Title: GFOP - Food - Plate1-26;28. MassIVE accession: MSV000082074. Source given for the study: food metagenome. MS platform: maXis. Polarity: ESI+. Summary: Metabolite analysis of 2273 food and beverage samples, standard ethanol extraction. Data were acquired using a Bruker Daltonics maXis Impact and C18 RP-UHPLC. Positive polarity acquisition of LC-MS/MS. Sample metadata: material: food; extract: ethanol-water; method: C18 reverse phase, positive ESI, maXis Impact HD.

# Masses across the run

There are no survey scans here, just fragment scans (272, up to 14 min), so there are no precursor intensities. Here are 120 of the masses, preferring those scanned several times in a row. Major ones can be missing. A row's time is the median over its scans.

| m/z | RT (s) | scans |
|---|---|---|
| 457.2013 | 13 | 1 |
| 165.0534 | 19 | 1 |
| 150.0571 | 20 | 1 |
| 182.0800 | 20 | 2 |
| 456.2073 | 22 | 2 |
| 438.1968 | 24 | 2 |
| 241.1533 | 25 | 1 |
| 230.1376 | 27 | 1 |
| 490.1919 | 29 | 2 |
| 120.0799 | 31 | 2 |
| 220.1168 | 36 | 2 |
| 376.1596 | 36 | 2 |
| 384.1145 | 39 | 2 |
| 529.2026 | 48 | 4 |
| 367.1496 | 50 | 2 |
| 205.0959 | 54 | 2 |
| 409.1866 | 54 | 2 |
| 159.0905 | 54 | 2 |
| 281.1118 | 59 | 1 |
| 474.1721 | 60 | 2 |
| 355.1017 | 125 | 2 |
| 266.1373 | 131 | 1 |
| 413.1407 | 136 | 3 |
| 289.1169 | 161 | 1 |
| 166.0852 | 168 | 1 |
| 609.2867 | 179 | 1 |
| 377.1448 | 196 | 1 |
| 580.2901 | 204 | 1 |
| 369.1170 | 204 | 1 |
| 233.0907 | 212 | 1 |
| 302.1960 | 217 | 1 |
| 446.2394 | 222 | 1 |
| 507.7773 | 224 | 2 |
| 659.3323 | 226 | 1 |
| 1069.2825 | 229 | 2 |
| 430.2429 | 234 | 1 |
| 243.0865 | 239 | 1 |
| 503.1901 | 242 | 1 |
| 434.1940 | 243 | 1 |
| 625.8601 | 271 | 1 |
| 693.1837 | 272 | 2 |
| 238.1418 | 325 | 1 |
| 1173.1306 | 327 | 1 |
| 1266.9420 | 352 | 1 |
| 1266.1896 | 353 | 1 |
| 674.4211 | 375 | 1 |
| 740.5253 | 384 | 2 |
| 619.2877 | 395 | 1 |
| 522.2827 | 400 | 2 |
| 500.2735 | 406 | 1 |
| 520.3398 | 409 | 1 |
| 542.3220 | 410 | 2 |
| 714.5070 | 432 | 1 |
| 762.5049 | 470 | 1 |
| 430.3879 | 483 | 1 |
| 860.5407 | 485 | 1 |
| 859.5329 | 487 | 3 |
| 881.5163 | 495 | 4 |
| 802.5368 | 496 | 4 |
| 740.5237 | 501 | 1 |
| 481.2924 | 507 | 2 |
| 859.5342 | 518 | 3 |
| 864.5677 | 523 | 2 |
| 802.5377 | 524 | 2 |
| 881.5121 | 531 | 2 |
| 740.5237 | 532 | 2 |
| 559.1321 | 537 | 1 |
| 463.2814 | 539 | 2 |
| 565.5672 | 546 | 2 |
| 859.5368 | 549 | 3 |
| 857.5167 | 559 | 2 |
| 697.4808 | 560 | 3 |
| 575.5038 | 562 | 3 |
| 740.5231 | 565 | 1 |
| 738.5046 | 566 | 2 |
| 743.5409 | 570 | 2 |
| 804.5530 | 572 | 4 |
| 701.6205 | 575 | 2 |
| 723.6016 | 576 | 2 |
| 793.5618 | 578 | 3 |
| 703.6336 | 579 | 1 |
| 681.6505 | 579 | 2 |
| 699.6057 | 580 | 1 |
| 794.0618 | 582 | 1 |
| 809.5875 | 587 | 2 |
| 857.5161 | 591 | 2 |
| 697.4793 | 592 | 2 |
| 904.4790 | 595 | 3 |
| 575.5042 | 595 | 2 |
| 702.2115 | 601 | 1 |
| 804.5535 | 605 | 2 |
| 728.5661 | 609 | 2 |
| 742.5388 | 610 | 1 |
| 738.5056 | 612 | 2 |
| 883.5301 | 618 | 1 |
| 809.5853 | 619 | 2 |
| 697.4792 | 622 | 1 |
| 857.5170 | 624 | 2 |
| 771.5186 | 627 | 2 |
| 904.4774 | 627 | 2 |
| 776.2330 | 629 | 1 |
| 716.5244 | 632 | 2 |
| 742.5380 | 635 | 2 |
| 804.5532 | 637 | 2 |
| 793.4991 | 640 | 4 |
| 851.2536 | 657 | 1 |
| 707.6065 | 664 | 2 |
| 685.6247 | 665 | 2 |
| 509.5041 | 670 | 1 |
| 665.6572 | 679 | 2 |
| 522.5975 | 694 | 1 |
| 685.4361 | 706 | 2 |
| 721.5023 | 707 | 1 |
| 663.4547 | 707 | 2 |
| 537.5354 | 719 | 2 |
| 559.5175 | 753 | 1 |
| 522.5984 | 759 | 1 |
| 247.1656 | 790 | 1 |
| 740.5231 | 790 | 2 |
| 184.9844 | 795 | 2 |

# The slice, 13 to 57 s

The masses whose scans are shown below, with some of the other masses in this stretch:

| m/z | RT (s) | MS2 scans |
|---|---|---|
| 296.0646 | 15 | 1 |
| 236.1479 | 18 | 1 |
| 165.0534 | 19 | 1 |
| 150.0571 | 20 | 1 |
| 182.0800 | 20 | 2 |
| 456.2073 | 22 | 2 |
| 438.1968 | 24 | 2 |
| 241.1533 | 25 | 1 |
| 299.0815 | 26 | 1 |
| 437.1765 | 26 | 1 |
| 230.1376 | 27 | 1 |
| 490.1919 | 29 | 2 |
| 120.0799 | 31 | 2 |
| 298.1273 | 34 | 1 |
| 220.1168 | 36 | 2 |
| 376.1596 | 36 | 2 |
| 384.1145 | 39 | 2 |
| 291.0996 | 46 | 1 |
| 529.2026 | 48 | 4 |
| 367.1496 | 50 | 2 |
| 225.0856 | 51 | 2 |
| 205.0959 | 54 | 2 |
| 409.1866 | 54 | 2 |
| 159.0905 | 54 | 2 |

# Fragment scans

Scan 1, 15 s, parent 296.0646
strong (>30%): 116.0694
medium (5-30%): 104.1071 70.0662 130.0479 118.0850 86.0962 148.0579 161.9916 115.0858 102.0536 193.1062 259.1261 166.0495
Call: Likely Glycero-3-phosphocholine, C[N+](C)(C)CCOP(=O)([O-])OCC(O)CO (C8H20NO6P, [M+K]+).
Peaks: 70.0662: C4H8N+; 86.0962: C5H12N+; 102.0536: C4H8NO2+; 104.1071: C5H14NO+ choline; 116.0694: C5H10NO2+; 118.0850: C5H12NO2+; 130.0479: C5H8NO3+
Chance of each structure for C8H20NO6P [M+K]+: Glycero-3-phosphocholine, C[N+](C)(C)CCOP(=O)([O-])OCC(O)CO, p=0.83; not listed, p=0.17

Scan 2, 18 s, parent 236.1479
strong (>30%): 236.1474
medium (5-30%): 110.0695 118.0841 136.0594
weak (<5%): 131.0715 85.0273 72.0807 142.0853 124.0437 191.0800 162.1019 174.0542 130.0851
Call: Small ions: 118.0841 C5H12NO2+, 72.0807 C4H10N+.

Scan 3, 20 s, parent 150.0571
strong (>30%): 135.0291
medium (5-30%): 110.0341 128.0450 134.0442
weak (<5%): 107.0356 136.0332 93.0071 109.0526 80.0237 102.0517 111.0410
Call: Ion formula C5H12NO2S+; adduct and structure open. A better scan would help confirm this. Some main peaks are unassigned, so the spectrum may be mixed.

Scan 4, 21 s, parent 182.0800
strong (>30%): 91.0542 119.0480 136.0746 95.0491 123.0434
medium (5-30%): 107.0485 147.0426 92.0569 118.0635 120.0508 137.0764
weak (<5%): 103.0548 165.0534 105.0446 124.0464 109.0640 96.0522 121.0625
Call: [M+H]+ of Tyrosine (C9H11NO3); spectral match. NC(Cc1ccc(O)cc1)C(=O)O A positional isomer or stereoisomer could give the same spectrum.
Peaks: 91.0542: C7H7+ benzyl/tropylium; 95.0491: C6H7O+ (loss of C3H5NO2); 103.0548: C8H7+ (loss of CH5NO3); 107.0485: C7H7O+ hydroxybenzyl; 109.0640: C7H9O+ (loss of C2H3NO2); 118.0635: C8H8N+ (loss of CH2O2 + H2O); 119.0480: C8H7O+ (loss of CH5NO2); 121.0625: C8H9O+ (loss of CH3NO2); 123.0434: C7H7O2+ (loss of C2H5NO); 136.0746: C8H10NO+ tyrosine immonium; 147.0426: C9H7O2+ (loss of H2O + NH3); 165.0534: C9H9O3+ (loss of NH3)

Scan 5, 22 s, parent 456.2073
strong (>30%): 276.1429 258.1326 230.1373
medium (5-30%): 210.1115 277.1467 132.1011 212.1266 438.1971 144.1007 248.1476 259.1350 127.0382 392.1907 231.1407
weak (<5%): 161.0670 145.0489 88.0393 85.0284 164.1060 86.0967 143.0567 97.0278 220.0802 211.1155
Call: Likely formula C18H33NO12 ([M+H]+, ion C18H34NO12+).
Peaks: 88.0393: C3H6NO2+; 127.0382: C6H7O3+; 132.1011: C6H14NO2+; 144.1007: C7H14NO2+; 145.0489: C6H9O4+; 210.1115: C11H16NO3+; 212.1266: C11H18NO3+; 230.1373: C11H20NO4+; 248.1476: C11H22NO5+; 258.1326: C12H20NO5+; 276.1429: C12H22NO6+; 392.1907: C17H30NO9+ (loss of CH2O2 + H2O); 438.1971: C18H32NO11+ (loss of H2O)
Chance of each structure for C18H33NO12 [M+H]+: CC(C)CC(NCC1(O)OCC(O)C(OC2OC(CO)C(O)C(O)C2O)C1O)C(=O)O, p=0.23; CC(C)CC(NCC1(O)OC(CO)C(OC2OC(CO)C(O)C(O)C2O)C1O)C(=O)O, p=0.13; not listed, p=0.64

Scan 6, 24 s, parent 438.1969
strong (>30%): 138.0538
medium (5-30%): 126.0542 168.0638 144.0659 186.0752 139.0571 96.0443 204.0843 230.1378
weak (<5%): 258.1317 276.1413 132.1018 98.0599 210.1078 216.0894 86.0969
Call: Elutes with scan 5, and the two masses fit one molecule, C18H33NO12, as [M+H]+ there and [M+H-H2O]+ here. The ion is then C18H32NO11+.
Peaks: 96.0443: C5H6NO+; 126.0542: C6H8NO2+; 138.0538: C7H8NO2+; 144.0659: C6H10NO3+; 168.0638: C8H10NO3+; 186.0752: C8H12NO4+; 204.0843: C8H14NO5+; 230.1378: C11H20NO4+; 258.1317: C12H20NO5+; 276.1413: C12H22NO6+
Chance of each structure for C18H33NO12 [M+H-H2O]+: CC(C)CC(NCC1(O)OC(CO)C(OC2OC(CO)C(O)C(O)C2O)C1O)C(=O)O, p=0.07; CC(C)CC(NCC1(O)OCC(O)C(OC2OC(CO)C(O)C(O)C2O)C1O)C(=O)O, p=0.03; not listed, p=0.90

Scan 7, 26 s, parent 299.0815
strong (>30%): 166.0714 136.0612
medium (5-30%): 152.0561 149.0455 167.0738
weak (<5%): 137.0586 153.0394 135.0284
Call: Tentatively CSC1OC(Cn2cnc3c(=O)[nH]cnc32)C(O)C1O (C11H14N4O4S, [M+H]+). A better scan would help confirm this.
Peaks: 136.0612: C4H10NO4+; 137.0586: C8H9O2+; 149.0455: C6H5N4O+
Chance of each structure for C11H14N4O4S [M+H]+: CSC1OC(Cn2cnc3c(=O)[nH]cnc32)C(O)C1O, p=0.51; not listed, p=0.49

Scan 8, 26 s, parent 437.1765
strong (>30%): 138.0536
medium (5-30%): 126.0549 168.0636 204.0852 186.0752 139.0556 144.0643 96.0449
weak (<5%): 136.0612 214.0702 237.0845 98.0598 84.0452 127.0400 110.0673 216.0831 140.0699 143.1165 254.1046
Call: Tentatively (NAG)(anMUR)-None, CC(=O)NC1C(OC2C3COC(O3)C(N)C2OC(C)C(=O)O)OC(CO)C(O)C1O or a related isomer (C17H28N2O11, [M+H]+).
Peaks: 96.0449: C5H6NO+; 126.0549: C6H8NO2+; 136.0612: C4H10NO4+; 138.0536: C7H8NO2+; 144.0643: C6H10NO3+; 168.0636: C8H10NO3+; 186.0752: C8H12NO4+; 204.0852: C8H14NO5+
Chance of each structure for C17H28N2O11 [M+H]+: (NAG)(anMUR)-None, CC(=O)NC1C(OC2C3COC(O3)C(N)C2OC(C)C(=O)O)OC(CO)C(O)C1O, p=0.20; not listed, p=0.80

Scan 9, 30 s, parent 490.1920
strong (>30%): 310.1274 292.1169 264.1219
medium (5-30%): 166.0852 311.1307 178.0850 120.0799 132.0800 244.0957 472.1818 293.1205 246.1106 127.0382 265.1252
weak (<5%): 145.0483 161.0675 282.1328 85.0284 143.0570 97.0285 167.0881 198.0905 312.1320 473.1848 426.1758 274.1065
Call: Likely formula C21H31NO12 ([M+H]+, ion C21H32NO12+). Class: Carboxylic acids and derivatives.
Peaks: 120.0799: C8H10N+; 127.0382: C6H7O3+; 132.0800: C9H10N+; 145.0483: C6H9O4+; 166.0852: C9H12NO2+; 178.0850: C10H12NO2+; 244.0957: C14H14NO3+; 246.1106: C14H16NO3+; 264.1219: C14H18NO4+; 292.1169: C15H18NO5+; 310.1274: C15H20NO6+; 472.1818: C21H30NO11+ (loss of H2O)
Chance of each structure for C21H31NO12 [M+H]+: O=C(O)C(Cc1ccccc1)NCC1(O)OCC(O)C(OC2OC(CO)C(O)C(O)C2O)C1O, p=0.24; O=C(O)C(Cc1ccccc1)NCC1(O)OC(CO)C(OC2OC(CO)C(O)C(O)C2O)C1O (in silico), p=0.06; not listed, p=0.70

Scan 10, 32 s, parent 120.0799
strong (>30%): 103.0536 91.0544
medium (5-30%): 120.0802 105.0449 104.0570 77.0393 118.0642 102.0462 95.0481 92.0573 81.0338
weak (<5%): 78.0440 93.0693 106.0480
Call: Ion formula C8H10N+; adduct and structure open.
Peaks: 77.0393: C6H5+ (loss of C2H5N); 91.0544: C7H7+ (loss of CH3N); 103.0536: C8H7+ (loss of NH3); 120.0802: C8H10N+ precursor

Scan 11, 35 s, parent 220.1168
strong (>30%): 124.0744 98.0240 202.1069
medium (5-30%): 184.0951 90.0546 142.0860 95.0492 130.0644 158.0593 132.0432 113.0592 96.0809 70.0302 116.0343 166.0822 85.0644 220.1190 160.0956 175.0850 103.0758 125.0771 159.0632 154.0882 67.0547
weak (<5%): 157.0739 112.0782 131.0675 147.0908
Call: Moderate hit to pantothenic acid, CC(C)(CO)C(O)C(=O)NCCC(=O)O; C9H17NO5 as [M+H]+. The formula is firmer than the structure.
Peaks: 67.0547: C5H7+; 85.0644: C5H9O+; 90.0546: C3H8NO2+; 95.0492: C6H7O+; 98.0240: C4H4NO2+; 103.0758: C5H11O2+; 113.0592: C6H9O2+; 116.0343: C4H6NO3+; 124.0744: C7H10NO+; 142.0860: C7H12NO2+ (loss of C2H6O3); 160.0956: C7H14NO3+ (loss of C2H4O2); 184.0951: C9H14NO3+ (loss of 2 H2O); 202.1069: C9H16NO4+ (loss of H2O); 220.1190: C9H18NO5+ precursor

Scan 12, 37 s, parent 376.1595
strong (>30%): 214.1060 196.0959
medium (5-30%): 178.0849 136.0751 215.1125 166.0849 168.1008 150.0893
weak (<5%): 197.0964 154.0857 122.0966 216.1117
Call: Likely formula C16H25NO9 ([M+H]+, ion C16H26NO9+).
Peaks: 136.0751: C8H10NO+; 150.0893: C9H12NO+; 166.0849: C9H12NO2+; 168.1008: C9H14NO2+; 178.0849: C10H12NO2+; 196.0959: C10H14NO3+; 214.1060: C10H16NO4+

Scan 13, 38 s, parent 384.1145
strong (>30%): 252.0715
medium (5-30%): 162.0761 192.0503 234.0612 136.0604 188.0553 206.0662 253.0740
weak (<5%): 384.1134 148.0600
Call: S-N6-succinyladenosine, C14H17N5O8, [M+H]+, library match (level 2). SMILES O=C(O)CC(Nc1ncnc2c1ncn2C1OC(CO)C(O)C1O)C(=O)O.
Peaks: 252.0715: C9H10N5O4+; 384.1134: C14H18N5O8+ precursor

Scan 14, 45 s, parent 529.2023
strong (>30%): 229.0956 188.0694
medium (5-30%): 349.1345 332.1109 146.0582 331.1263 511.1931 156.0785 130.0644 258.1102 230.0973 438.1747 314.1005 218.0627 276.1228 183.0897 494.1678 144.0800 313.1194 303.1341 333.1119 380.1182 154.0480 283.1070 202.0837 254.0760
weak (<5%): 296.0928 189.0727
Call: Likely formula C23H32N2O12 ([M+H]+, ion C23H33N2O12+).
Peaks: 130.0644: C9H8N+; 144.0800: C10H10N+; 146.0582: C9H8NO+; 154.0480: C7H8NO3+; 156.0785: C11H10N+; 183.0897: C12H11N2+; 188.0694: C11H10NO2+; 202.0837: C12H12NO2+; 218.0627: C8H12NO6+; 229.0956: C13H13N2O2+; 258.1102: C15H16NO3+; 276.1228: C15H18NO4+; 296.0928: C10H18NO9+; 313.1194: C10H21N2O9+; 331.1263: C17H19N2O5+; 332.1109: C17H18NO6+; 380.1182: C14H22NO11+; 438.1747: C21H28NO9+ (loss of C2H5NO3); 494.1678: C23H28NO11+ (loss of H2O + NH3); 511.1931: C23H31N2O11+ (loss of H2O)

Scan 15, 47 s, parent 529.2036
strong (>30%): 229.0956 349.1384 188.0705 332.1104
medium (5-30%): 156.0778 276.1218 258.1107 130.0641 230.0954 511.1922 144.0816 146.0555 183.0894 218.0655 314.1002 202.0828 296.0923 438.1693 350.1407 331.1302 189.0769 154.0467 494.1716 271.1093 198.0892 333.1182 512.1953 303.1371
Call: Likely formula C23H32N2O12 ([M+H]+, ion C23H33N2O12+).
Peaks: 130.0641: C9H8N+; 144.0816: C10H10N+; 183.0894: C12H11N2+; 188.0705: C11H10NO2+; 198.0892: C13H12NO+; 218.0655: C8H12NO6+; 229.0956: C13H13N2O2+; 230.0954: C17H12N+; 258.1107: C15H16NO3+; 276.1218: C15H18NO4+; 296.0923: C10H18NO9+; 332.1104: C17H18NO6+; 349.1384: C17H21N2O6+; 511.1922: C23H31N2O11+ (loss of H2O)

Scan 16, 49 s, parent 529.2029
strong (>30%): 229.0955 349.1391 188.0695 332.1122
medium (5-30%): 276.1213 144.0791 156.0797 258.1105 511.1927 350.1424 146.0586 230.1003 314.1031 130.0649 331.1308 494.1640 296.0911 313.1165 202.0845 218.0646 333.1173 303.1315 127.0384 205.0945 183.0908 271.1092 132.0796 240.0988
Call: Likely formula C23H32N2O12 ([M+H]+, ion C23H33N2O12+).
Peaks: 127.0384: C6H7O3+; 130.0649: C9H8N+; 132.0796: C9H10N+; 144.0791: C10H10N+; 146.0586: C9H8NO+; 156.0797: C11H10N+; 183.0908: C12H11N2+; 188.0695: C11H10NO2+; 202.0845: C12H12NO2+; 205.0945: C11H13N2O2+; 218.0646: C8H12NO6+; 229.0955: C13H13N2O2+; 240.0988: C15H14NO2+; 258.1105: C15H16NO3+; 276.1213: C15H18NO4+; 303.1315: C16H19N2O4+; 314.1031: C10H20NO10+; 332.1122: C17H18NO6+; 349.1391: C17H21N2O6+; 494.1640: C23H28NO11+ (loss of H2O + NH3); 511.1927: C23H31N2O11+ (loss of H2O)

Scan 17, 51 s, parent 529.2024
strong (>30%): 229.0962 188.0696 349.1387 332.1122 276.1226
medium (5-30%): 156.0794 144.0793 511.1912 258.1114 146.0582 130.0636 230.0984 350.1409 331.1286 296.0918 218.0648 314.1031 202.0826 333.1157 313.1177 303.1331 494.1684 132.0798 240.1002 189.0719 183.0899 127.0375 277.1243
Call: Likely formula C23H32N2O12 ([M+H]+, ion C23H33N2O12+).
Peaks: 127.0375: C6H7O3+; 130.0636: C9H8N+; 132.0798: C9H10N+; 144.0793: C10H10N+; 146.0582: C9H8NO+; 156.0794: C11H10N+; 183.0899: C12H11N2+; 188.0696: C11H10NO2+; 218.0648: C8H12NO6+; 229.0962: C13H13N2O2+; 240.1002: C15H14NO2+; 258.1114: C15H16NO3+; 276.1226: C15H18NO4+; 314.1031: C10H20NO10+; 332.1122: C17H18NO6+; 349.1387: C17H21N2O6+; 494.1684: C23H28NO11+ (loss of H2O + NH3); 511.1912: C23H31N2O11+ (loss of H2O)

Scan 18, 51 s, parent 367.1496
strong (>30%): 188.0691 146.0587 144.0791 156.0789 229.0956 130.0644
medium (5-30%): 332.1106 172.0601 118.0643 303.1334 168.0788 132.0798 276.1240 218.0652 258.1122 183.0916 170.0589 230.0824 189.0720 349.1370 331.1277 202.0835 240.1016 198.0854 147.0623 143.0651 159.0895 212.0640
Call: C17H22N2O7, [M+H]+: 1-beta-D-Glucopyranosyl-L-tryptophan or an isomer (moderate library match). NC(Cc1cn(C2OC(CO)C(O)C(O)C2O)c2ccccc12)C(=O)O.
Peaks: 118.0643: C8H8N+; 130.0644: C9H8N+; 132.0798: C9H10N+; 144.0791: C10H10N+; 146.0587: C9H8NO+; 156.0789: C11H10N+; 159.0895: C10H11N2+; 168.0788: C12H10N+; 170.0589: C11H8NO+; 172.0601: C7H10NO4+; 183.0916: C12H11N2+; 188.0691: C11H10NO2+; 202.0835: C12H12NO2+; 218.0652: C8H12NO6+; 229.0956: C13H13N2O2+; 240.1016: C15H14NO2+; 258.1122: C15H16NO3+; 276.1240: C15H18NO4+ (loss of C2H5NO3); 303.1334: C16H19N2O4+ (loss of CH2O2 + H2O); 332.1106: C17H18NO6+ (loss of H2O + NH3)

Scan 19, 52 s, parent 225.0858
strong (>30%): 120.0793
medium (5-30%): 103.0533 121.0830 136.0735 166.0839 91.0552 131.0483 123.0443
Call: Best ion formula, uncertain: C10H13N2O4+.
Peaks: 91.0552: C7H7+; 103.0533: C8H7+; 120.0793: C8H10N+; 123.0443: C7H7O2+; 131.0483: C9H7O+ (loss of CH6N2O3); 136.0735: C8H10NO+ (loss of C2H3NO3); 166.0839: C9H12NO2+ (loss of CHNO2)
Chance of each structure for C10H12N2O4 [M+H]+: [(n-hydroxyamino)carbonyl]phenylalanine, O=C(NO)NC(Cc1ccccc1)C(=O)O, p=0.42; not listed, p=0.58

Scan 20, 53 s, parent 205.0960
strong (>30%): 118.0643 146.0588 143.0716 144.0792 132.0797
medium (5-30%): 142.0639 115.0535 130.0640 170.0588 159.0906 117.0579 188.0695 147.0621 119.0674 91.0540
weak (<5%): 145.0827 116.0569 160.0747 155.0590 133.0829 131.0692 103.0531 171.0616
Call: [M+H]+, C11H12N2O2, NC(Cc1c[nH]c2ccccc12)C(=O)O, Tryptophan [level 2].
Peaks: 91.0540: C7H7+; 115.0535: C9H7+ (loss of C2H6N2O2); 118.0643: C8H8N+ (loss of C3H5NO2); 130.0640: C9H8N+ indolylmethyl (quinolinium); 132.0797: C9H10N+ (loss of C2H3NO2); 142.0639: C10H8N+ (loss of CH5NO2); 144.0792: C10H10N+ (loss of CH3NO2); 146.0588: C9H8NO+ (loss of C2H5NO); 159.0906: C10H11N2+ tryptophan immonium; 170.0588: C11H8NO+ (loss of H2O + NH3); 188.0695: C11H10NO2+ (loss of NH3)

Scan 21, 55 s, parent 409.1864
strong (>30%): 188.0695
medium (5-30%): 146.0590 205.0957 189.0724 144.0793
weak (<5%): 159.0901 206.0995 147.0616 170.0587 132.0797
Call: Comes out with scan 20, and together they fit one molecule, C11H12N2O2, as [M+H]+ there and [2M+H]+ here. The ion is then C22H25N4O4+.
Peaks: 144.0793: C10H10N+; 146.0590: C9H8NO+; 159.0901: C10H11N2+; 188.0695: C11H10NO2+; 205.0957: C11H13N2O2+

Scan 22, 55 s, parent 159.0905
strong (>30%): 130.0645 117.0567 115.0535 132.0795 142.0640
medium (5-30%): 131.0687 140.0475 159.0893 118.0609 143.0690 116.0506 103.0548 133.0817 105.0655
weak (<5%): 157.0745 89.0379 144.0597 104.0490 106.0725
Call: Likely formula C10H10N2 ([M+H]+, ion C10H11N2+).
Peaks: 89.0379: C7H5+ (loss of C3H6N2); 103.0548: C8H7+ (loss of C2H4N2); 115.0535: C9H7+ (loss of CH4N2); 116.0506: C8H6N+ (loss of C2H5N); 130.0645: C9H8N+ (loss of CH3N); 132.0795: C9H10N+ (loss of HCN); 142.0640: C10H8N+ (loss of NH3); 159.0893: C10H11N2+ precursor
Chance of each structure for C10H10N2 [M+H]+: 1,2,3,4-tetrahydropyrrolo[2,3-b]indole, c1ccc2c3c([nH]c2c1)NCC3, p=0.39; 3-(aziridin-2-yl)-1H-indole, c1ccc2c(C3CN3)c[nH]c2c1, p=0.10; 2-(1H-indol-3-yl)ethanimine, N=CCc1c[nH]c2ccccc12, p=0.06; not listed, p=0.45

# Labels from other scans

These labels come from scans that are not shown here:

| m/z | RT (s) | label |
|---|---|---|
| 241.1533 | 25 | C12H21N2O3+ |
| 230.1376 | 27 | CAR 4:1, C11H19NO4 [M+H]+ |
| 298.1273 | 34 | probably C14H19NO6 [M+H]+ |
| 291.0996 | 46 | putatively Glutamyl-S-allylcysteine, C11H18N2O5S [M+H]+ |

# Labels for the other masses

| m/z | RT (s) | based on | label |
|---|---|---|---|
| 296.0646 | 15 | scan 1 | likely Glycero-3-phosphocholine, C8H20NO6P [M+K]+ |
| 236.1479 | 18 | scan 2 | unknown |
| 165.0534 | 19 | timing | probably [M+H-NH3]+ of the molecule that gives 182.0800 (putatively Tyrosine) |
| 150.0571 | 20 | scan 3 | probably C5H12NO2S+ (the spectrum may be mixed) |
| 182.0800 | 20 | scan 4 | putatively Tyrosine, C9H11NO3 [M+H]+ |
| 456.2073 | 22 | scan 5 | probably C18H33NO12 [M+H]+ |
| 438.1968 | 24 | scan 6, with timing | probably [M+H-H2O]+ of the molecule that gives 456.2073 (C18H33NO12) |
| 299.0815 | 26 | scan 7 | tentatively CSC1OC(Cn2cnc3c(=O)[nH]cnc32)C(O)C1O, C11H14N4O4S [M+H]+ |
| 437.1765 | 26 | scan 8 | tentatively (NAG)(anMUR)-None or an isomer, C17H28N2O11 [M+H]+ |
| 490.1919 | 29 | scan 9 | probably C21H31NO12 [M+H]+ |
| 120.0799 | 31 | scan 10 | C8H10N+ |
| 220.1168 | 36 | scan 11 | tentatively pantothenic acid or an isomer, C9H17NO5 [M+H]+ |
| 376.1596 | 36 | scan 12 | probably C16H25NO9 [M+H]+ |
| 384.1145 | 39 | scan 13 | putatively S-N6-succinyladenosine, C14H17N5O8 [M+H]+ |
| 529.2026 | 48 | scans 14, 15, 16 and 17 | probably C23H32N2O12 [M+H]+ |
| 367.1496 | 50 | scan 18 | tentatively 1-beta-D-Glucopyranosyl-L-tryptophan or an isomer, C17H22N2O7 [M+H]+ |
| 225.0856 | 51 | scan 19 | tentatively C10H13N2O4+ |
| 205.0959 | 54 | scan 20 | putatively Tryptophan, C11H12N2O2 [M+H]+ |
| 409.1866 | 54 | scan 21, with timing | probably [2M+H]+ of the molecule that gives 205.0959 (putatively Tryptophan) |
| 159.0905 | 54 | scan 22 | probably C10H10N2 [M+H]+ |

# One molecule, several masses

- At 20 s, 2 masses probably come from one molecule, putatively Tyrosine (C9H11NO3): 182.0800 [M+H]+ and 165.0534 [M+H-NH3]+.
- At 22 s, 2 masses probably come from one molecule, C18H33NO12: 456.2073 [M+H]+ and 438.1968 [M+H-H2O]+.
- At 54 s, 2 masses probably come from one molecule, putatively Tryptophan (C11H12N2O2): 205.0959 [M+H]+ and 409.1866 [2M+H]+.